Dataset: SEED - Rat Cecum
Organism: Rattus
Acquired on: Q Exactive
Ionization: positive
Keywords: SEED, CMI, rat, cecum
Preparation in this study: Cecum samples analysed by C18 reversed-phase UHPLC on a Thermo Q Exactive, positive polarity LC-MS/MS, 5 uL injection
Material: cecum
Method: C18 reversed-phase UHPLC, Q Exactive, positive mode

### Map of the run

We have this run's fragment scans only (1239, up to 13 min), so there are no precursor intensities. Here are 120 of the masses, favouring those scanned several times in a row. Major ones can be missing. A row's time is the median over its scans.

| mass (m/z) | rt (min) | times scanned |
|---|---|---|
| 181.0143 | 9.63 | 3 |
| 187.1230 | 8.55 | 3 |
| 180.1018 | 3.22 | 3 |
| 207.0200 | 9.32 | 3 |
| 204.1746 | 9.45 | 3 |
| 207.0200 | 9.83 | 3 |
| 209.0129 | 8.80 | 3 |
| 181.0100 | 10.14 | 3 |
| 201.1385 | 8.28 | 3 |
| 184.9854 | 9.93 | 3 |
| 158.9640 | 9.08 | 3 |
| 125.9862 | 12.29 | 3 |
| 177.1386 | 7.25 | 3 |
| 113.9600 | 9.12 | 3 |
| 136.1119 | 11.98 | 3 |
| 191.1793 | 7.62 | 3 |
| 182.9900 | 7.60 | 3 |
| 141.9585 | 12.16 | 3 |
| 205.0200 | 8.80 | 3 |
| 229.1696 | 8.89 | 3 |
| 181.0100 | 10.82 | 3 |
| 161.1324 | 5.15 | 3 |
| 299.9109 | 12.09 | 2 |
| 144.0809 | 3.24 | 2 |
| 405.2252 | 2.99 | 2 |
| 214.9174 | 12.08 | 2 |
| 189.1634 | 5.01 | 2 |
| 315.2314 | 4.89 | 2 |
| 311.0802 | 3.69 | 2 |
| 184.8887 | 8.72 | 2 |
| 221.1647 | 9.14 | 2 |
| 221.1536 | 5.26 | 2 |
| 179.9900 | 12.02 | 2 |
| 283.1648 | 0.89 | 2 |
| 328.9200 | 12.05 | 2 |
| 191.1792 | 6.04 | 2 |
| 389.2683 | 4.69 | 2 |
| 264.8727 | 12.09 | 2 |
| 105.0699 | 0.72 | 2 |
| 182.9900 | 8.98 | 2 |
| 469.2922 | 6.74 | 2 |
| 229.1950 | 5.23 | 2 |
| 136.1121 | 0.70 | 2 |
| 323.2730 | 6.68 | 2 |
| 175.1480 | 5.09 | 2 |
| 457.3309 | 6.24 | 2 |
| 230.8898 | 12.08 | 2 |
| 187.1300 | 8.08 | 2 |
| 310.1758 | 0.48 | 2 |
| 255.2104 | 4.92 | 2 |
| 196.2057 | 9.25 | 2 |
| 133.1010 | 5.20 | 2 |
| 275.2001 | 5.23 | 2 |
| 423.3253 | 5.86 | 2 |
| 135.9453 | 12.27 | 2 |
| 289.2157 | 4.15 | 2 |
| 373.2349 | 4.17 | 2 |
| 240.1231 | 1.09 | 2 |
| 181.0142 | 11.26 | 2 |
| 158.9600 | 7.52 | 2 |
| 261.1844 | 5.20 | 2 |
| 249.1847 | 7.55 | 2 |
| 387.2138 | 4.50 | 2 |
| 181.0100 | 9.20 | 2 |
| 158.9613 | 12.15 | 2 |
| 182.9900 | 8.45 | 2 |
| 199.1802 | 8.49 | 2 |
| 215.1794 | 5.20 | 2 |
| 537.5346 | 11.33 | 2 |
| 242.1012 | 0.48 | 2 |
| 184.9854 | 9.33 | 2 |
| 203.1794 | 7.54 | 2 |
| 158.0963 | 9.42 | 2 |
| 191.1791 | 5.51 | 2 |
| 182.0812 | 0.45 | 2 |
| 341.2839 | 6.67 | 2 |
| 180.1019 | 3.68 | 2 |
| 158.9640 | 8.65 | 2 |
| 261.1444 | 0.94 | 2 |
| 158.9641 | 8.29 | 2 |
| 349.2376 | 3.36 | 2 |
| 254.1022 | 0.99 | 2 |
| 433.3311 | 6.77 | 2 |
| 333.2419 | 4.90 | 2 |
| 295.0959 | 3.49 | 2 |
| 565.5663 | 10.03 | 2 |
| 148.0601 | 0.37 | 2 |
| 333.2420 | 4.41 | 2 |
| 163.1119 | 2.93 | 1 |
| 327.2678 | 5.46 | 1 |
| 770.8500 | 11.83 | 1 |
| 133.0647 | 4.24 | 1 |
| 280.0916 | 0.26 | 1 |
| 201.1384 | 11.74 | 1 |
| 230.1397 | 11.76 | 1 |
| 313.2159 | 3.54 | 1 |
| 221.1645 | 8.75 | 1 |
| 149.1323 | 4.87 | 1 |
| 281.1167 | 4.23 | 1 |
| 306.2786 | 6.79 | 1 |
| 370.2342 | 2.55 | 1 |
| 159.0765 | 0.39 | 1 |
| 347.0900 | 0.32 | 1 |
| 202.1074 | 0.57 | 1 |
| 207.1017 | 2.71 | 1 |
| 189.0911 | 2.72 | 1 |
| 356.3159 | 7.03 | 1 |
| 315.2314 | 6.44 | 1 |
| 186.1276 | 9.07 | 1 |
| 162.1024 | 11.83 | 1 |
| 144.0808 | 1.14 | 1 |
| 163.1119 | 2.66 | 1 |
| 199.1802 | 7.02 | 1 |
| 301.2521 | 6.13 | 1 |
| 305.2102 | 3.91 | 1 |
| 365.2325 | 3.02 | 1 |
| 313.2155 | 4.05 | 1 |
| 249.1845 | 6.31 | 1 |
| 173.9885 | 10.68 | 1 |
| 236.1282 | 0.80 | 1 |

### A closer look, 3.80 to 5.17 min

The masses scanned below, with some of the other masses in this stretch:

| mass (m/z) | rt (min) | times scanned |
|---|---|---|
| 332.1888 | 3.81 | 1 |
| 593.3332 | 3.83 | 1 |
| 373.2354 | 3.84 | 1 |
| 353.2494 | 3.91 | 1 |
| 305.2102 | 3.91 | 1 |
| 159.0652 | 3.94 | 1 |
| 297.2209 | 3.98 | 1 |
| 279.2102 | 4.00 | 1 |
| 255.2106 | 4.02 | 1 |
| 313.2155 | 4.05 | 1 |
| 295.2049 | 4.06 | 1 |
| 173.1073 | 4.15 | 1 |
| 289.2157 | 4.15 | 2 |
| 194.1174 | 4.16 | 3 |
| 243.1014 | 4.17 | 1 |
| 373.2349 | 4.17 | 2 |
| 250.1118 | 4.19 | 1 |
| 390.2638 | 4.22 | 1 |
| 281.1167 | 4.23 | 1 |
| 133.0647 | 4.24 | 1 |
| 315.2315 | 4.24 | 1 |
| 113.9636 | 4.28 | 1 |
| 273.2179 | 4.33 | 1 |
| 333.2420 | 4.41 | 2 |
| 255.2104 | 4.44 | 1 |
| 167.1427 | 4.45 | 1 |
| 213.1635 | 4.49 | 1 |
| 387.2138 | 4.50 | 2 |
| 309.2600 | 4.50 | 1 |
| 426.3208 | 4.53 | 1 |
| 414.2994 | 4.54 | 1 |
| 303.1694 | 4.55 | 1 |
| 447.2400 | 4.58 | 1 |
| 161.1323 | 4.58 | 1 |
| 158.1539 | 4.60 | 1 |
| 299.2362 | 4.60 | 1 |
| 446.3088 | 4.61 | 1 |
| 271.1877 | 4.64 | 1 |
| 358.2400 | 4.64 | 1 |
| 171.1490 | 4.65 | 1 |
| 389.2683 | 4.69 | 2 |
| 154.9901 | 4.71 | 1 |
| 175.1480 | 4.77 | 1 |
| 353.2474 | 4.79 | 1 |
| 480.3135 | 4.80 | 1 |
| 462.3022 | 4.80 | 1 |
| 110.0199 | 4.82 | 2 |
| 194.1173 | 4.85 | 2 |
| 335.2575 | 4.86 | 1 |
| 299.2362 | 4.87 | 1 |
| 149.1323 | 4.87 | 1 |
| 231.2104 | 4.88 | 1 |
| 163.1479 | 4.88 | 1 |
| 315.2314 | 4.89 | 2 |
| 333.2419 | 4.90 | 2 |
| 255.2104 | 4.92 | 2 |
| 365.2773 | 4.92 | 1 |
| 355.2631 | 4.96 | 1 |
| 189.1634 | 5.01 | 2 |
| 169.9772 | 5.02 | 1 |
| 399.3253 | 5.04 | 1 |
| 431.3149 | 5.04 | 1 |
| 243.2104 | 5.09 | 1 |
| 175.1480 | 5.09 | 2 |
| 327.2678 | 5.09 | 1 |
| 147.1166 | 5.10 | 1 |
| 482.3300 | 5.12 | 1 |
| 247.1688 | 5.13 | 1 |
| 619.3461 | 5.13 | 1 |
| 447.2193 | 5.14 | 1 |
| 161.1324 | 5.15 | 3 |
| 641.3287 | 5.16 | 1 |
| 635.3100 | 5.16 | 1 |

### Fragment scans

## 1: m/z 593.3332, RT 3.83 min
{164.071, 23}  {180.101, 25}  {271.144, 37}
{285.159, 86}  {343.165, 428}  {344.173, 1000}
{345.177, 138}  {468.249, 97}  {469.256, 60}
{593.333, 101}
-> Ion C33H45N4O6+, likely [M+H]+ of C33H44N4O6; structure open.
Structure candidates for C33H44N4O6 [M+H]+, most likely first:
0.16 CCC1=C(C)C(Cc2[nH]c(C=C3N=C(CC4NC(=O)C(C)C4CC)C(C)=C3CCC(=O)O)c(CCC(=O)O)c2C)NC1=O (in silico)
0.84 other
Peak assignments:
593.333 = C33H45N4O6+ precursor
468.249 = C26H34N3O5+
344.173 = C19H24N2O4+•
343.165 = C19H23N2O4+
285.159 = C17H21N2O2+

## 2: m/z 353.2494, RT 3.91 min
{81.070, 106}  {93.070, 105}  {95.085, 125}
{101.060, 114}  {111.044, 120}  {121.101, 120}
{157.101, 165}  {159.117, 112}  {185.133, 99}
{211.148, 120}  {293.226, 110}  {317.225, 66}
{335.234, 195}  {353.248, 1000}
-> Composition C24H33O2+; not identified further. Class: Steroids and steroid derivatives.
Peak assignments:
353.248 = C24H33O2+ precursor
317.225 = C24H29+
293.226 = C22H29+
211.148 = C16H19+
185.133 = C14H17+
159.117 = C12H15+
157.101 = C12H13+
121.101 = C9H13+
111.044 = C6H7O2+
101.060 = C5H9O2+
95.085 = C7H11+
93.070 = C7H9+
81.070 = C6H9+

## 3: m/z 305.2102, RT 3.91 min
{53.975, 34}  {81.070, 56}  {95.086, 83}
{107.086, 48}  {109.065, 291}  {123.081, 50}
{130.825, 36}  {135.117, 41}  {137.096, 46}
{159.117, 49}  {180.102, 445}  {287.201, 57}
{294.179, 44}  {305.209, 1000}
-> Ion C19H29O3+, likely [M+H]+ of C19H28O3; structure open. A better scan would help confirm this.
Structure candidates for C19H28O3 [M+H]+, most likely first:
0.26 14 alpha-hydroxytestosterone, CC12CCC(=O)C=C1CCC1C2CCC2(C)C(O)CCC12O
0.07 16beta,17beta-Dihydroxy-16-methylestr-4-en-3-one, CC1(O)CC2C3CCC4=CC(=O)CCC4C3CCC2(C)C1O
0.67 other
Peak assignments:
305.209 = C19H29O3+ precursor
287.201 = C19H27O2+
159.117 = C12H15+
137.096 = C9H13O+
135.117 = C10H15+
123.081 = C8H11O+
109.065 = C7H9O+
107.086 = C8H11+
95.086 = C7H11+
81.070 = C6H9+

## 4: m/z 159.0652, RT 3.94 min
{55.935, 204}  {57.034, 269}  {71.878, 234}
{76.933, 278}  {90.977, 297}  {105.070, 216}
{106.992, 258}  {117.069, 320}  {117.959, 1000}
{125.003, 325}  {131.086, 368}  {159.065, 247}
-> Best ion formula, uncertain: C7H11O4+. A better scan would help confirm this.

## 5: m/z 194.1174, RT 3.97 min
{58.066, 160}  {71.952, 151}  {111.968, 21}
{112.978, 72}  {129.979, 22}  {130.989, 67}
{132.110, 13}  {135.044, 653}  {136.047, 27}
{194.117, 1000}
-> Ion C11H16NO2+, likely [M]+ of C11H16NO2; structure open.
Structure candidates for C11H16NO2 [M]+, most likely first:
0.48 (4-carboxyphenyl)methyl-trimethylazanium, C[N+](C)(C)Cc1ccc(C(=O)O)cc1
0.03 (3-carboxyphenyl)methyl-trimethylazanium, C[N+](C)(C)Cc1cccc(C(=O)O)c1
0.49 other
Peak assignments:
194.117 = C11H16NO2+ precursor
135.044 = C8H7O2+
58.066 = C3H8N+

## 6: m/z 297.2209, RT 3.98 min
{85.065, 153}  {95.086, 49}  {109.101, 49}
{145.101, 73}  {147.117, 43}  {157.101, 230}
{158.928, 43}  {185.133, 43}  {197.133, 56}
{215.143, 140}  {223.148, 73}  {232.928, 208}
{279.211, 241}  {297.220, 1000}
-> Composition C21H29O+; not identified further. A better scan would help confirm this.
Structure candidates, most likely first:
0.21 Alfaxalone, CC(=O)C1CCC2C3CCC4CC(O)CCC4(C)C3C(=O)CC12C as [M+H-2H2O]+
0.14 CC(O)C1CCC2C3=CC=C4CC(O)CC(O)C4(C)C3CCC21C as [M+H-2H2O]+
0.07 CC(O)C1=CCC2C3CC=C4C(O)C(O)CCC4(C)C3CCC12C as [M+H-2H2O]+
0.06 16-Dehydropregnenolone, CC(=O)C1=CCC2C3CC=C4CC(O)CCC4(C)C3CCC12C as [M+H-H2O]+
0.05 CC(=O)C1CCC2C3=CC=C4C=CCCC4(C)C3CCC12C as [M+H]+
0.47 other
Peak assignments:
297.220 = C21H29O+ precursor
279.211 = C21H27+
223.148 = C17H19+
215.143 = C15H19O+
197.133 = C15H17+
185.133 = C14H17+
157.101 = C12H13+
147.117 = C11H15+
145.101 = C11H13+
109.101 = C8H13+
95.086 = C7H11+
85.065 = C5H9O+

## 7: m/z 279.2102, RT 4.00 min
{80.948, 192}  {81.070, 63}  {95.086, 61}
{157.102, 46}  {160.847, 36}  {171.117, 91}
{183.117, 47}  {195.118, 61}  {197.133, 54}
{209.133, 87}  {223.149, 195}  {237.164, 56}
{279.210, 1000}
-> Best ion formula, uncertain: C21H27+.
Peak assignments:
279.210 = C21H27+ precursor
237.164 = C18H21+
209.133 = C16H17+
197.133 = C15H17+
195.118 = C15H15+
183.117 = C14H15+
171.117 = C13H15+
157.102 = C12H13+
95.086 = C7H11+
81.070 = C6H9+

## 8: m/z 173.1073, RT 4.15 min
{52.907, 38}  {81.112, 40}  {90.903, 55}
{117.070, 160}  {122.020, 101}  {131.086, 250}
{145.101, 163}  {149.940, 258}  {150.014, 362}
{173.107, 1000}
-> Composition C11H13N2+; not identified further.

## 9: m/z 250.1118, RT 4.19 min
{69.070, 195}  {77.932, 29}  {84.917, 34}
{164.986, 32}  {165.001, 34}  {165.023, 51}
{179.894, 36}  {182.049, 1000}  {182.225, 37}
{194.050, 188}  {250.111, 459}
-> Tentatively N-(3-methylbut-2-enyl)-2-methylsulfanyl-7H-purin-6-amine, CSc1nc(NCC=C(C)C)c2[nH]cnc2n1 (C11H15N5S, [M+H]+).
Structure candidates for C11H15N5S [M+H]+, most likely first:
0.61 N-(3-methylbut-2-enyl)-2-methylsulfanyl-7H-purin-6-amine, CSc1nc(NCC=C(C)C)c2[nH]cnc2n1
0.39 other
Peak assignments:
250.111 = C11H16N5S+ precursor
194.050 = C7H8N5S+
182.049 = C6H8N5S+
165.023 = C6H5N4S+
69.070 = C5H9+

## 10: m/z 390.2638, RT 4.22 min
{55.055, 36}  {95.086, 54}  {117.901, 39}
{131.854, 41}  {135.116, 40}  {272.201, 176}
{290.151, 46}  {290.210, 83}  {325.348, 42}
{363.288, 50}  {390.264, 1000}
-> Best ion formula, uncertain: C23H36NO4+.
Structure candidates for C23H35NO4 [M+H]+, most likely first:
0.16 CC(C)(C)OC(=O)N1CC2C3CC(=O)CC3(C)CCC2C2(C)CCC(O)C=C12
0.04 CC(C)(C)OC(=O)N1C2COCC1CC(C(=O)C1C3CC4CC(C3)CC1C4)C2
0.80 other
Peak assignments:
390.264 = C23H36NO4+ precursor
290.151 = C17H22O4+•
272.201 = C18H26NO+
135.116 = C10H15+
95.086 = C7H11+
55.055 = C4H7+

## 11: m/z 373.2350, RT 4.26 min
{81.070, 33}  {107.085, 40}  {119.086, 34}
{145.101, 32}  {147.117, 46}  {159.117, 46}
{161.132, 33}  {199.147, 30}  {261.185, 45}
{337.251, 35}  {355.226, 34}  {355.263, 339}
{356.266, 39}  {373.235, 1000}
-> Best ion formula, uncertain: C21H34NaO4+.

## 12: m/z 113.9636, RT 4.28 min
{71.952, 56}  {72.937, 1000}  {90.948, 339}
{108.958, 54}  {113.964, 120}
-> Likely iron adduct ion: FeC2H4NO+.

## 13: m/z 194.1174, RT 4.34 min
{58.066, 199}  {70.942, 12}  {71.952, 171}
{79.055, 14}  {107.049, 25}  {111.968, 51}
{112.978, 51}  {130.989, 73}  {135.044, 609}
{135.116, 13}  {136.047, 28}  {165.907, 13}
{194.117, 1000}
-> Ion C11H16NO2+, likely [M]+ of C11H16NO2; structure open.
Structure candidates for C11H16NO2 [M]+, most likely first:
0.48 (4-carboxyphenyl)methyl-trimethylazanium, C[N+](C)(C)Cc1ccc(C(=O)O)cc1
0.03 (3-carboxyphenyl)methyl-trimethylazanium, C[N+](C)(C)Cc1cccc(C(=O)O)c1
0.49 other
Peak assignments:
194.117 = C11H16NO2+ precursor
135.044 = C8H7O2+
107.049 = C7H7O+
58.066 = C3H8N+

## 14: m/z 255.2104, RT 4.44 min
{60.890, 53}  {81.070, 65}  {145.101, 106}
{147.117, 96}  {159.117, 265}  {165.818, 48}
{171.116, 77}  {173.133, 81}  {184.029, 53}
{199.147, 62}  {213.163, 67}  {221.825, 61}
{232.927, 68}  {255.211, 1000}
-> Tentatively androst-5-en-3beta,17beta-diol, CC12CCC(O)CC1=CCC1C2CCC2(C)C(O)CCC12 or a related isomer (C19H30O2, [M+H-2H2O]+). Class: Steroids and steroid derivatives.
Structure candidates for C19H30O2 [M+H-2H2O]+, most likely first:
0.37 androst-5-en-3beta,17beta-diol, CC12CCC(O)CC1=CCC1C2CCC2(C)C(O)CCC12
0.13 CC12C=CCC1C1C(O)CC3CC(O)CCC3(C)C1CC2
0.05 Cetadiol, CC12CCC3C(CC=C4CC(O)CCC43C)C1CC(O)C2
0.45 other
Peak assignments:
255.211 = C19H27+ precursor
213.163 = C16H21+
199.147 = C15H19+
173.133 = C13H17+
171.116 = C13H15+
159.117 = C12H15+
147.117 = C11H15+
145.101 = C11H13+
81.070 = C6H9+

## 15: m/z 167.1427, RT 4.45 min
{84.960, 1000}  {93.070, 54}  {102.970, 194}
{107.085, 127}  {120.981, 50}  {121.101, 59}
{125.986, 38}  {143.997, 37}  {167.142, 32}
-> Best ion formula, uncertain: C11H19O+. Another ion of the same compound would help confirm this. Much of the strong signal is not assigned to this ion.

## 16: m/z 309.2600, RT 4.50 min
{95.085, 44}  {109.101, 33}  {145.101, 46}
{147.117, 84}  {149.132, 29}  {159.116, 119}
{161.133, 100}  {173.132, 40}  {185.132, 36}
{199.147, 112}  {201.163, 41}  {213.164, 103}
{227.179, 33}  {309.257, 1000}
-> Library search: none. Formula: undetermined. Small ions: 149.132 C11H17+, 109.101 C8H13+, 95.085 C7H11+.

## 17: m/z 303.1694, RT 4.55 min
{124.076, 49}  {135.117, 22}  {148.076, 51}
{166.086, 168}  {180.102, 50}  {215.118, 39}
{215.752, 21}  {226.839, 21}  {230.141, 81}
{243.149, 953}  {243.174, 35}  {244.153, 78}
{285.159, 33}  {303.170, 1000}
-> Tentatively CCC1=C(C)C(=O)NC1=Cc1[nH]c(C)c(CCC(=O)O)c1C or a related isomer (C17H22N2O3, [M+H]+). Class: Tetrapyrroles and derivatives.
Structure candidates for C17H22N2O3 [M+H]+, most likely first:
0.29 CCC1=C(C)C(=O)NC1=Cc1[nH]c(C)c(CCC(=O)O)c1C
0.05 CCC1=C(CC)C(=Cc2[nH]cc(CCC(=O)O)c2C)NC1=O
0.04 CCC1=C(C)C(=O)NC1=Cc1cc(C)c(CCCC(=O)O)[nH]1
0.62 other
Peak assignments:
303.170 = C17H23N2O3+ precursor
243.149 = C15H19N2O+
215.118 = C13H15N2O+
180.102 = C10H14NO2+
166.086 = C9H12NO2+
148.076 = C9H10NO+
124.076 = C7H10NO+

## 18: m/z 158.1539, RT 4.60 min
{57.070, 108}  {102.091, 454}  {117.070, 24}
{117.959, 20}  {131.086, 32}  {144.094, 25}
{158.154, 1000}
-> Ion C9H20NO+, likely [M+H]+ of C9H19NO; structure open. A better scan would help confirm this.
Peak assignments:
158.154 = C9H20NO+ precursor
102.091 = C5H12NO+
57.070 = C4H9+

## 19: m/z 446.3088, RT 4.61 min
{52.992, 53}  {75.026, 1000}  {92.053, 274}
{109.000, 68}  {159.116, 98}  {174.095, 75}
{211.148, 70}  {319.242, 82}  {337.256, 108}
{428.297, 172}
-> Best ion formula, uncertain: C27H44NO2S+.
Structure candidates for C27H45NO3S [M+H-H2O]+, most likely first:
0.14 CSCCNC(=O)CCC(C)C1CCC2C3C(=O)CC4CC(O)CCC4(C)C3CCC12C (in silico)
0.86 other
Peak assignments:
428.297 = C27H42NOS+
337.256 = C21H37OS+
319.242 = C24H31+
211.148 = C16H19+
174.095 = C8H16NOS+
159.116 = C12H15+
92.053 = C3H10NS+
75.026 = C3H7S+

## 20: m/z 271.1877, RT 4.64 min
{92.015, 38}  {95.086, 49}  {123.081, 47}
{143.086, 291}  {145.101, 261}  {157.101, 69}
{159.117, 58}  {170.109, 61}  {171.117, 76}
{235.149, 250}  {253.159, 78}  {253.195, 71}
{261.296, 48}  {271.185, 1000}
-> Likely inorganic or metal-containing ion. A better scan would help confirm this.

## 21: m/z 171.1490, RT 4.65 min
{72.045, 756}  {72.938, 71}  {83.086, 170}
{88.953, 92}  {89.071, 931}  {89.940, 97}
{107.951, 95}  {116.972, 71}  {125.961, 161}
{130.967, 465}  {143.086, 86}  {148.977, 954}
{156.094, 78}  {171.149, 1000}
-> Best ion formula, uncertain: C9H19N2O+.
Peak assignments:
171.149 = C9H19N2O+ precursor
89.071 = C3H9N2O+
83.086 = C6H11+
72.045 = C3H6NO+

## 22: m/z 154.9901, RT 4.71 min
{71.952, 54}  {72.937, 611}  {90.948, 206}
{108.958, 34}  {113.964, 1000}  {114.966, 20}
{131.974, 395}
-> Likely inorganic or metal-containing ion.

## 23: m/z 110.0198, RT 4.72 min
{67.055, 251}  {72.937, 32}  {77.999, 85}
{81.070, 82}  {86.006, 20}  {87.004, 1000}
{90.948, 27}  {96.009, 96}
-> Likely inorganic or metal-containing ion. A better scan would help confirm this.

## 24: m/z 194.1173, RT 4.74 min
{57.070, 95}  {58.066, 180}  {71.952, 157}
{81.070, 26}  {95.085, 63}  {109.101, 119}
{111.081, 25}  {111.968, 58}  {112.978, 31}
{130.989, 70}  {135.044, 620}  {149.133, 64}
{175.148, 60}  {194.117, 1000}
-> Ion C11H16NO2+, likely [M]+ of C11H16NO2; structure open.
Structure candidates for C11H16NO2 [M]+, most likely first:
0.46 (4-carboxyphenyl)methyl-trimethylazanium, C[N+](C)(C)Cc1ccc(C(=O)O)cc1
0.54 other
Peak assignments:
194.117 = C11H16NO2+ precursor
135.044 = C8H7O2+
111.081 = C7H11O+
109.101 = C8H13+
95.085 = C7H11+
81.070 = C6H9+
58.066 = C3H8N+
57.070 = C4H9+

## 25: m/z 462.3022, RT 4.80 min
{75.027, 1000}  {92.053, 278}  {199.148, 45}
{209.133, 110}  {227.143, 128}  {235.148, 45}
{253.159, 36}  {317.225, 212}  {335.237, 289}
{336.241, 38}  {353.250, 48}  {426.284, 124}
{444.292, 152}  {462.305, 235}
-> Tentatively CSCCNC(=O)CCC(C)C1CCC2C3C(=O)CC4CC(O)CCC4(C)C3CC(O)C12C (C27H45NO4S, [M+H-H2O]+).
Structure candidates for C27H45NO4S [M+H-H2O]+, most likely first:
0.58 CSCCNC(=O)CCC(C)C1CCC2C3C(=O)CC4CC(O)CCC4(C)C3CC(O)C12C
0.42 other
Peak assignments:
462.305 = C27H44NO3S+ precursor
444.292 = C27H42NO2S+
426.284 = C27H40NOS+
353.250 = C21H37O2S+
335.237 = C24H31O+
317.225 = C24H29+
235.148 = C18H19+
227.143 = C16H19O+
209.133 = C16H17+
199.148 = C15H19+
92.053 = C3H10NS+
75.027 = C3H7S+

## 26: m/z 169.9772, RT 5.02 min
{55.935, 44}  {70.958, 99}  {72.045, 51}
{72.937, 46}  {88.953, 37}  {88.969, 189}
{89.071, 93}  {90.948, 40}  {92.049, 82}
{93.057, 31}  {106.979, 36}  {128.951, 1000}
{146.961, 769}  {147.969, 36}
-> Likely inorganic or metal-containing ion.

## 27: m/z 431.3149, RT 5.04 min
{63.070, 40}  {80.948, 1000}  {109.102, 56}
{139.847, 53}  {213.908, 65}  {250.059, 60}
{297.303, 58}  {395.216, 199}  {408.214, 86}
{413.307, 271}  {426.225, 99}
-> Composition C27H43O4+; not identified further. A better scan would help confirm this. Much of the strong signal is not assigned to this ion.

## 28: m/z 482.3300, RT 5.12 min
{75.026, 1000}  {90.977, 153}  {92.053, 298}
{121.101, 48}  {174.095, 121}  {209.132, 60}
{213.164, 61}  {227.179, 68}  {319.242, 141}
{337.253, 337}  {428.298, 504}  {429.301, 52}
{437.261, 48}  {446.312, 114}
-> Tentatively CSCCNC(=O)CCC(C)C1CCC2C3C(O)CC4CC(O)CCC4(C)C3CC(O)C12C (C27H47NO4S, [M+H]+).
Structure candidates for C27H47NO4S [M+H]+, most likely first:
0.52 CSCCNC(=O)CCC(C)C1CCC2C3C(O)CC4CC(O)CCC4(C)C3CC(O)C12C
0.23 CSCCNC(=O)CCC(C)C1CCC2C3C(O)C(O)C4CC(O)CCC4(C)C3CCC12C
0.25 other
Peak assignments:
428.298 = C27H42NOS+
337.253 = C24H33O+
319.242 = C24H31+
227.179 = C17H23+
213.164 = C16H21+
209.132 = C16H17+
174.095 = C8H16NOS+
121.101 = C9H13+
92.053 = C3H10NS+
75.026 = C3H7S+

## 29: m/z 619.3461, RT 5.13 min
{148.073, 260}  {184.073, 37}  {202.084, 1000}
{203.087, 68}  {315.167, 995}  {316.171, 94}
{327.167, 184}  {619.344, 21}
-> Likely Stercobilinogen, CCC1C(=O)NC(Cc2[nH]c(Cc3[nH]c(CC4NC(=O)C(C)C4CC)c(C)c3CCC(=O)O)c(CCC(=O)O)c2C)C1C (C33H48N4O6, [M+Na]+).
Structure candidates for C33H48N4O6 [M+Na]+, most likely first:
0.77 Stercobilinogen, CCC1C(=O)NC(Cc2[nH]c(Cc3[nH]c(CC4NC(=O)C(C)C4CC)c(C)c3CCC(=O)O)c(CCC(=O)O)c2C)C1C
0.23 other
Peak assignments:
619.344 = C33H48N4NaO6+ precursor
202.084 = C10H13NNaO2+
148.073 = C7H11NNaO+

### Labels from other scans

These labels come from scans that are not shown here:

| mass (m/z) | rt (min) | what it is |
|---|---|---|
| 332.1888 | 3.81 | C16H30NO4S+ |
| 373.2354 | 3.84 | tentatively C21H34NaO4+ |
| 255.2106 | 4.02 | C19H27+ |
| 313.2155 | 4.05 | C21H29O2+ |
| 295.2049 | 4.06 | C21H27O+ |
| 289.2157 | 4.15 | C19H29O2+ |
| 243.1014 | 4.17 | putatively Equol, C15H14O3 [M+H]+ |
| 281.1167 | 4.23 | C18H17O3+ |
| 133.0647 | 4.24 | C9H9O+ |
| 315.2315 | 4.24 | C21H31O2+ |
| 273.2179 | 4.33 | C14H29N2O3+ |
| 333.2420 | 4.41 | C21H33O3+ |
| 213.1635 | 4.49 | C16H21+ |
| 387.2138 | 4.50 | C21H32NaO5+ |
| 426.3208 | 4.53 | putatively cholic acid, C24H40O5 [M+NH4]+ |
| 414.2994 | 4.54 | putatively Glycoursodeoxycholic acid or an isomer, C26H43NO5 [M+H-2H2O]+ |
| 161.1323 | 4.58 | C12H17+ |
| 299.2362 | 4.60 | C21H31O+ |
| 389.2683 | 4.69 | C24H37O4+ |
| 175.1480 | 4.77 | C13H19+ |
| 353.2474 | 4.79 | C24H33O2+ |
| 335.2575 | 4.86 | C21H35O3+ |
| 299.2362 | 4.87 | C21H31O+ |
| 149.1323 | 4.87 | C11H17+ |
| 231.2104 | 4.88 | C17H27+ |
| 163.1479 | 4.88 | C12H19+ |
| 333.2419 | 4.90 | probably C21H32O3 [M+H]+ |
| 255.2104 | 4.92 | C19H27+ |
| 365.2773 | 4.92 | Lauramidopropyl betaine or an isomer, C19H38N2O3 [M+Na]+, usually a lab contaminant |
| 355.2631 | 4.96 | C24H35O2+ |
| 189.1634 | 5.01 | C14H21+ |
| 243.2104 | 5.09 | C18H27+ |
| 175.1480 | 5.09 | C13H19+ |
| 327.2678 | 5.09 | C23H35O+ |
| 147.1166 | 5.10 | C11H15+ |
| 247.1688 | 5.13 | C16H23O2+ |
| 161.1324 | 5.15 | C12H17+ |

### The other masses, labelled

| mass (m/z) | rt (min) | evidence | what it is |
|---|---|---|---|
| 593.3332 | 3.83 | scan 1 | probably C33H44N4O6 [M+H]+ |
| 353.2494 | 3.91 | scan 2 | C24H33O2+ |
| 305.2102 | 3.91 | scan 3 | probably C19H28O3 [M+H]+ |
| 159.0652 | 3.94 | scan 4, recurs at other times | tentatively C7H11O4+ (perhaps background, or a peak's tail) |
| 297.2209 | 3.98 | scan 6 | probably C21H29O+ |
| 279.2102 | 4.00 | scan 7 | tentatively C21H27+ |
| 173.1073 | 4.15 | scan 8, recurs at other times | probably C11H13N2+ (perhaps background, or a peak's tail) |
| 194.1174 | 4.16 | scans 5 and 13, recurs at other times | probably C11H16NO2 [M]+ (perhaps background, or a peak's tail) |
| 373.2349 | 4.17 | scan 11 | tentatively C21H34NaO4+ |
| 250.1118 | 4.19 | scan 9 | tentatively N-(3-methylbut-2-enyl)-2-methylsulfanyl-7H-purin-6-amine, C11H15N5S [M+H]+ |
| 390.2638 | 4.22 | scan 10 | tentatively C23H36NO4+ |
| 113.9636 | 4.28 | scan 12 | probably an iron adduct ion |
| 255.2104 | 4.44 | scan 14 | tentatively androst-5-en-3beta,17beta-diol or an isomer, C19H30O2 [M+H-2H2O]+ |
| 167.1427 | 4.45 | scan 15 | tentatively C11H19O+ (the spectrum may be mixed) |
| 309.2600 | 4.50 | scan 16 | not assigned |
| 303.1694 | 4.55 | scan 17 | tentatively CCC1=C(C)C(=O)NC1=Cc1[nH]c(C)c(CCC(=O)O)c1C or an isomer, C17H22N2O3 [M+H]+ |
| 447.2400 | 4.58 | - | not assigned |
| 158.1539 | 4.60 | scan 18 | probably C9H19NO [M+H]+ |
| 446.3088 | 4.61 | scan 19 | tentatively C27H44NO2S+ |
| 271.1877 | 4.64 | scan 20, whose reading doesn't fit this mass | not assigned |
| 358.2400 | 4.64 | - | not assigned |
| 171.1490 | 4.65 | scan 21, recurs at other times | tentatively C9H19N2O+ (perhaps background, or a peak's tail) |
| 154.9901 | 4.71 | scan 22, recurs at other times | probably an inorganic or metal-containing ion (perhaps background, or a peak's tail) |
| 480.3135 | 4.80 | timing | probably [M+H]+ of the molecule that gives 462.3022 (C27H45NO4S) |
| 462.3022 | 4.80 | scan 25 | tentatively CSCCNC(=O)CCC(C)C1CCC2C3C(=O)CC4CC(O)CCC4(C)C3CC(O)C12C, C27H45NO4S [M+H-H2O]+ |
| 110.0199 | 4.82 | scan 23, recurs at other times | probably an inorganic or metal-containing ion (perhaps background, or a peak's tail) |
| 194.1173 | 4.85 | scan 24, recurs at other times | probably C11H16NO2 [M]+ (perhaps background, or a peak's tail) |
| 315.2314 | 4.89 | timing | probably [M+H-H2O]+ of the molecule that gives 333.2419 (C21H32O3) |
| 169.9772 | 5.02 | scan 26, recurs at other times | probably an inorganic or metal-containing ion (perhaps background, or a peak's tail) |
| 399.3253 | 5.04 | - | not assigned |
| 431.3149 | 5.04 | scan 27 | probably C27H43O4+ (the spectrum may be mixed) |
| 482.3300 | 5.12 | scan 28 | tentatively CSCCNC(=O)CCC(C)C1CCC2C3C(O)CC4CC(O)CCC4(C)C3CC(O)C12C, C27H47NO4S [M+H]+ |
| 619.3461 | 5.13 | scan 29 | likely Stercobilinogen, C33H48N4O6 [M+Na]+ |
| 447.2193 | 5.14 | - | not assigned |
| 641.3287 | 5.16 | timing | probably [M+2Na-H]+ of the molecule that gives 619.3461 (likely Stercobilinogen) |
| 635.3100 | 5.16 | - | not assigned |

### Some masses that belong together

- At 4.80 min, 2 masses probably come from one molecule, tentatively CSCCNC(=O)CCC(C)C1CCC2C3C(=O)CC4CC(O)CCC4(C)C3CC(O)C12C (C27H45NO4S): 462.3022 [M+H-H2O]+ and 480.3135 [M+H]+.
- At 4.90 min, 2 masses probably come from one molecule, C21H32O3: 333.2419 [M+H]+ and 315.2314 [M+H-H2O]+.
- At 5.13 min, 2 masses probably come from one molecule, likely Stercobilinogen (C33H48N4O6): 619.3461 [M+Na]+ and 641.3287 [M+2Na-H]+.